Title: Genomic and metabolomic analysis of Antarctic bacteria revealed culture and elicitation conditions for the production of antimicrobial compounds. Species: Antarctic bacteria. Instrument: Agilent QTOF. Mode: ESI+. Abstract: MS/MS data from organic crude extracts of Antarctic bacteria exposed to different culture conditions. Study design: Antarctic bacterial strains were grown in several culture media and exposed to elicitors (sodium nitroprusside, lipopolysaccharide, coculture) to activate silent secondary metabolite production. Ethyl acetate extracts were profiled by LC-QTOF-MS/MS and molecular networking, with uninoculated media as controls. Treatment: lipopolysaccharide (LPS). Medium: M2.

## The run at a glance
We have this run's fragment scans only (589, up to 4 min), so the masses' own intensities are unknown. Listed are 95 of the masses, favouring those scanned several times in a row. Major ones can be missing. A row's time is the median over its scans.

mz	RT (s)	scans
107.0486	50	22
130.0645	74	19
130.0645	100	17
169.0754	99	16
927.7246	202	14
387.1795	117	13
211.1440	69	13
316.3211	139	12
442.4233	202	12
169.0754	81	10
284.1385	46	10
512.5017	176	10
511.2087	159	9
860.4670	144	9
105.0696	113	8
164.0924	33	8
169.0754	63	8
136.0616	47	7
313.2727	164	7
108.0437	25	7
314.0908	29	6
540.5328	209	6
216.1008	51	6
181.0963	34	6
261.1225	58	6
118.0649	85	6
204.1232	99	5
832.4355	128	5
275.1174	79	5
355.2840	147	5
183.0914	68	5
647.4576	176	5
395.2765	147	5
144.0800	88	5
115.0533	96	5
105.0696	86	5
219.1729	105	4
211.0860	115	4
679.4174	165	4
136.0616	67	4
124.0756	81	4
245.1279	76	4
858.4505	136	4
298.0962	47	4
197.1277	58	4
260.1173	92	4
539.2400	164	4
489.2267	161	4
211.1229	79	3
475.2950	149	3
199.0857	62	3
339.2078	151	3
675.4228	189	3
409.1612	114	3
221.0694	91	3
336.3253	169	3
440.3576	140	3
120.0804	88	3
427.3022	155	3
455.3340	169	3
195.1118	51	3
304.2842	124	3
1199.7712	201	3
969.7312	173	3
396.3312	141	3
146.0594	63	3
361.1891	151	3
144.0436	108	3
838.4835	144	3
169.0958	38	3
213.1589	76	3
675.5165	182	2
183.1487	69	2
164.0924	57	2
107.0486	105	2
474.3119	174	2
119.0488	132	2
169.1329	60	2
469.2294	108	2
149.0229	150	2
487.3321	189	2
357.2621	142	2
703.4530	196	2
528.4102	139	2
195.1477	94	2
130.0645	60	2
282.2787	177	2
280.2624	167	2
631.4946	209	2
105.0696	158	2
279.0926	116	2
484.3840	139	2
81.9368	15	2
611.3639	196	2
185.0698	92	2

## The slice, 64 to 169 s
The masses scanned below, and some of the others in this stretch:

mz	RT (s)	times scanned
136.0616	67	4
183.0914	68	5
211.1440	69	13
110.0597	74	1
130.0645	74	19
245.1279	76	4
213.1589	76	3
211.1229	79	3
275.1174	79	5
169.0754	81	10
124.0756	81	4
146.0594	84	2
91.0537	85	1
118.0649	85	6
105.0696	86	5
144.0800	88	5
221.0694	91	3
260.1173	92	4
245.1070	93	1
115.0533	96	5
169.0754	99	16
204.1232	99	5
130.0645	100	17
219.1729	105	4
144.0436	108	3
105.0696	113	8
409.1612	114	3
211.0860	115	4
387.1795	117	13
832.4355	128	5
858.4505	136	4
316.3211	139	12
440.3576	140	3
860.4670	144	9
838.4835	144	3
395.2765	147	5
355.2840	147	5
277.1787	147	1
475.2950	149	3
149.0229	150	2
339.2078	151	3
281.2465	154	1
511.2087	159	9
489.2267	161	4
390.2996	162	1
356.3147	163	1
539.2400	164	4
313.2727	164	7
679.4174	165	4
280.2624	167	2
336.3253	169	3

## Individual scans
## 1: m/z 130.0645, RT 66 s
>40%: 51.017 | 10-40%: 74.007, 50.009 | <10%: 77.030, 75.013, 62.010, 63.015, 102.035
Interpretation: Tentative composition C9H8N+. Much of the strong signal is not assigned to this ion.

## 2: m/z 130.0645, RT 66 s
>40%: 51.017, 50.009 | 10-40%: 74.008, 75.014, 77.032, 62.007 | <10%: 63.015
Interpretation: Tentative composition C9H8N+. Much of the strong signal is not assigned to this ion.

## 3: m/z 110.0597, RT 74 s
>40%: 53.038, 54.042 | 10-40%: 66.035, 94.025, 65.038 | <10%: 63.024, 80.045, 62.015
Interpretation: Ion C6H8NO+, likely [M+H]+ of C6H7NO; structure open.
Candidates for C6H7NO [M+H]+, with the chance of each:
(NE)-N-hex-5-en-2-ynylidenehydroxylamine, C=CCC#CC=NO 11%
6-methyl-1,3-oxazepine, CC1=COC=NC=C1 5%
2-(oxolan-3-ylidene)acetonitrile, N#CC=C1CCOC1 3%
none of these 81%
Peak formulas, by exact mass:
53.038: C4H5+ (loss of C2H3NO)
63.024: C5H3+ (loss of CH5NO)
65.038: C5H5+ (loss of CH3NO)
66.035: C4H4N+ (loss of C2H4O)

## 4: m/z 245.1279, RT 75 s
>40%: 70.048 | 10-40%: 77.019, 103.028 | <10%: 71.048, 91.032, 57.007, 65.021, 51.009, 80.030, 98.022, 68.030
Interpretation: Tentative composition C14H17N2O2+. A better scan would help confirm this. Much of the strong signal is not assigned to this ion.

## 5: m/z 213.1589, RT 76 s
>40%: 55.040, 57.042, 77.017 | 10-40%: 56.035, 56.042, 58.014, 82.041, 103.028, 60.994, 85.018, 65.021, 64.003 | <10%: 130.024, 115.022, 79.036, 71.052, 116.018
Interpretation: Tentative composition C11H21N2O2+. A better scan would help confirm this. Much of the strong signal is not assigned to this ion.

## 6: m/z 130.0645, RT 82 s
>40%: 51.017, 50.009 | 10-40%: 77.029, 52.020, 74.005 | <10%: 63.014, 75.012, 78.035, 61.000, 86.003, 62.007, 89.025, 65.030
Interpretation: Tentative composition C9H8N+. Much of the strong signal is not assigned to this ion.

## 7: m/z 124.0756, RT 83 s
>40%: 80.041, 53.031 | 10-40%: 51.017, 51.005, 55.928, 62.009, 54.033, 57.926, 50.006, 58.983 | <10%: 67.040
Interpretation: The ion is C7H10NO+. A better scan would help confirm this. Much of the strong signal is not assigned to this ion.

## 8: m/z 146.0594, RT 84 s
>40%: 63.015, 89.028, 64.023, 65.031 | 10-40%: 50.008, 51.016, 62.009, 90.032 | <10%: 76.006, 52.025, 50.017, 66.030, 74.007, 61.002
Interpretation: The ion is C9H8NO+. A better scan would help confirm this. Much of the strong signal is not assigned to this ion.

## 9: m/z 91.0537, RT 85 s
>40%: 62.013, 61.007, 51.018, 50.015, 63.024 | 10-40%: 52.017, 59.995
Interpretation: Tentative composition C7H7+. A better scan would help confirm this. Much of the strong signal is not assigned to this ion.

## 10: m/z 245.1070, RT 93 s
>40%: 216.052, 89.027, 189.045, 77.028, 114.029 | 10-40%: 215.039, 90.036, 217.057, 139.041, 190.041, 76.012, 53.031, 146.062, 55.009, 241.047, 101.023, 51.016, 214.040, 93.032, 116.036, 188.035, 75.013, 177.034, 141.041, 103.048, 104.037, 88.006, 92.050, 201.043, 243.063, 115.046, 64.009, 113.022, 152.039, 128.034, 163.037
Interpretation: Neutral losses: C4H8 to 189.045. Low-mass fragments fit 103.048 C3H7N2O2+, 92.050 C6H6N+.

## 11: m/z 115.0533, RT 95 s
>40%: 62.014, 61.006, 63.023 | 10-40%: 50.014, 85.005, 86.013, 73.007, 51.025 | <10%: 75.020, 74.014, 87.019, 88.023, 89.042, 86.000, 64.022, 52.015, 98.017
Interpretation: The ion is C9H7+. May be an in-source fragment.
Peak formulas, by exact mass:
63.023: C5H3+ (loss of C4H4)

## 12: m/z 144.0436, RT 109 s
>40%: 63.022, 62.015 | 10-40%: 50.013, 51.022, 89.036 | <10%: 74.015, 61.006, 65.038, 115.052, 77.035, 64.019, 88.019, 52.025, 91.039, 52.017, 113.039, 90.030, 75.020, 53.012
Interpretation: The ion is C9H6NO+.
Peak formulas, by exact mass:
51.022: C4H3+ (loss of C5H3NO)
52.017: C3H2N+ (loss of C6H4O)
63.022: C5H3+ (loss of C4H3NO)

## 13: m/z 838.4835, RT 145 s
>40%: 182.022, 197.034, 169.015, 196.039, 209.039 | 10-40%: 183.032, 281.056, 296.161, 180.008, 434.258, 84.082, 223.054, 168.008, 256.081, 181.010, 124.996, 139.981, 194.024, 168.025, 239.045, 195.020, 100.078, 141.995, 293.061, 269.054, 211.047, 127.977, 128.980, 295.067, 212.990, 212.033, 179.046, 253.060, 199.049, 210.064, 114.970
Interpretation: Low-mass fragments fit 84.082 C5H10N+. Often a marker: 84.082 (lysine or pipecolate immonium); isomers are possible.

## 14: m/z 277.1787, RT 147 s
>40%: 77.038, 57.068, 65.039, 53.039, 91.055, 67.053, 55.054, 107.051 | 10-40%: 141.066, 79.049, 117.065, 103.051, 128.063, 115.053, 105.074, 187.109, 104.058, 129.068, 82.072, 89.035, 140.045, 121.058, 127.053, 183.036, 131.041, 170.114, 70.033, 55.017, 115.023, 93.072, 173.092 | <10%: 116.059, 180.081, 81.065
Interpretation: Ion C17H25O3+, likely [M+H]+ of C17H24O3; structure open.
Peak formulas, by exact mass:
53.039: C4H5+
55.017: C3H3O+
55.054: C4H7+
57.068: C4H9+
65.039: C5H5+
67.053: C5H7+
77.038: C6H5+
91.055: C7H7+
115.053: C9H7+
127.053: C10H7+
129.068: C10H9+

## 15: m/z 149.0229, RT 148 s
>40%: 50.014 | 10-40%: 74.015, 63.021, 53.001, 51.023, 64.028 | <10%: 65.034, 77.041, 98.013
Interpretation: The ion is C8H5O3+.
Peak formulas, by exact mass:
51.023: C4H3+ (loss of C4H2O3)
53.001: C3HO+ (loss of C5H4O2)

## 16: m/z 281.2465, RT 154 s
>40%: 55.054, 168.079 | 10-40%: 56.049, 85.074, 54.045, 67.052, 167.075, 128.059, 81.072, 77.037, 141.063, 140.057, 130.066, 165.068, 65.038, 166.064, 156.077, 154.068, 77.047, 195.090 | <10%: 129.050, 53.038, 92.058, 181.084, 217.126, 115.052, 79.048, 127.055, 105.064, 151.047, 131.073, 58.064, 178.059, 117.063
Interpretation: Tentative composition C18H33O2+. A better scan would help confirm this. Much of the strong signal is not assigned to this ion.

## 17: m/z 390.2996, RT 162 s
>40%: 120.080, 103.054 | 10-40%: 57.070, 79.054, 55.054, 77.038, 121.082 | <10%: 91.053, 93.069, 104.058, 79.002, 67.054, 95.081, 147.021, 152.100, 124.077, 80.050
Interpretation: [M+H]+ of C24H39NO3; a weak lead is Phe-C15:0, CCCCCCCCCCCCCCC(=O)NC(Cc1ccccc1)C(=O)O or something close to it. Likely class: Carboxylic acids and derivatives.
Peak formulas, by exact mass:
55.054: C4H7+
57.070: C4H9+
77.038: C6H5+
79.054: C6H7+
91.053: C7H7+
93.069: C7H9+
103.054: C8H7+
120.080: C8H10N+

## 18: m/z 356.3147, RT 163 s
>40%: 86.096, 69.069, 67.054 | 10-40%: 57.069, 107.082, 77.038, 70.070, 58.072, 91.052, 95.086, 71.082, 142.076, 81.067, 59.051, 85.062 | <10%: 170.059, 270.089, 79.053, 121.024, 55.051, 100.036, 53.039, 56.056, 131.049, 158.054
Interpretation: Ion C21H42NO3+, likely [M+H]+ of C21H41NO3; structure open.
Peak formulas, by exact mass:
53.039: C4H5+
57.069: C4H9+
67.054: C5H7+
69.069: C5H9+
77.038: C6H5+
79.053: C6H7+
86.096: C5H12N+
95.086: C7H11+

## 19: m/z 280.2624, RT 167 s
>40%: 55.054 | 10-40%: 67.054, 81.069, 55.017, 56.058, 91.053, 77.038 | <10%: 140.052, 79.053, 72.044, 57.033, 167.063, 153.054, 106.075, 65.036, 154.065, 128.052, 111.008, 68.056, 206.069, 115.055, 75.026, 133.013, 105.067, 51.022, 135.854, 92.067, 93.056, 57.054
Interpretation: The ion is C18H34NO+.
Peak formulas, by exact mass:
55.017: C3H3O+
55.054: C4H7+
57.033: C3H5O+
67.054: C5H7+
72.044: C3H6NO+
77.038: C6H5+
79.053: C6H7+
81.069: C6H9+
91.053: C7H7+

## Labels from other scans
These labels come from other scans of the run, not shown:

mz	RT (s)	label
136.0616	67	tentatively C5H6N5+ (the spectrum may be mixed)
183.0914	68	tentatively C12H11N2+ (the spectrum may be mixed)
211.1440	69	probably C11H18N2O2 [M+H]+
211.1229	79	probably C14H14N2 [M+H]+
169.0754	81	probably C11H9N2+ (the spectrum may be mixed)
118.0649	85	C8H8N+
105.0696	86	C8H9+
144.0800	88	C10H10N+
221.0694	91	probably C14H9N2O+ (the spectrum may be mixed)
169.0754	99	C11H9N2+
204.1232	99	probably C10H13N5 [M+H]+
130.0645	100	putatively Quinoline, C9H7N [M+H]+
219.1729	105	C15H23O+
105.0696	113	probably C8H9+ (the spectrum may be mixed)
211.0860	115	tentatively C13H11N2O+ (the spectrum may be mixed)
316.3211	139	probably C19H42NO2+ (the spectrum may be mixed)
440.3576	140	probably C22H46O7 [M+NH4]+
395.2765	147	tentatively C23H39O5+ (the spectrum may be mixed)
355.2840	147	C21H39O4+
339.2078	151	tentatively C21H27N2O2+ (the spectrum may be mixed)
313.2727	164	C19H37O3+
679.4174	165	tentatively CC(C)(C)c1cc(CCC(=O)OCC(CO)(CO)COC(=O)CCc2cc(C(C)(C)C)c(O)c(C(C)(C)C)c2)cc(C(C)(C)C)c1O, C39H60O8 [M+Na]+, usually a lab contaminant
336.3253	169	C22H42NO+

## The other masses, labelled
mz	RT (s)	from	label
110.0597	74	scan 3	probably C6H7NO [M+H]+
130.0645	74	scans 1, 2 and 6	tentatively C9H8N+ (the spectrum may be mixed)
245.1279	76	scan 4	tentatively C14H17N2O2+ (the spectrum may be mixed)
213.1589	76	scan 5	tentatively C11H21N2O2+ (the spectrum may be mixed)
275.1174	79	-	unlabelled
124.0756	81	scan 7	probably C7H10NO+ (the spectrum may be mixed)
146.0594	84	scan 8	probably C9H8NO+ (the spectrum may be mixed)
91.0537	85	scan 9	tentatively C7H7+ (the spectrum may be mixed)
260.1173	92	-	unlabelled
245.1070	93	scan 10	unlabelled
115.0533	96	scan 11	probably C9H7+
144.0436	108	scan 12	C9H6NO+
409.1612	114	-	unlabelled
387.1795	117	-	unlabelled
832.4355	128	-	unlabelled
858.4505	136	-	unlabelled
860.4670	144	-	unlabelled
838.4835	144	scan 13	unlabelled
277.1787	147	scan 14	probably C17H24O3 [M+H]+
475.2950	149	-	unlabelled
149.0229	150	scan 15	C8H5O3+
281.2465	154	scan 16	tentatively C18H33O2+ (the spectrum may be mixed)
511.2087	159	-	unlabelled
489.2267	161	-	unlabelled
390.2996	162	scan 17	tentatively Phe-C15:0 or an isomer, C24H39NO3 [M+H]+
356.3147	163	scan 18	probably C21H41NO3 [M+H]+
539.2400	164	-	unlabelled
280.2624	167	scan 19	C18H34NO+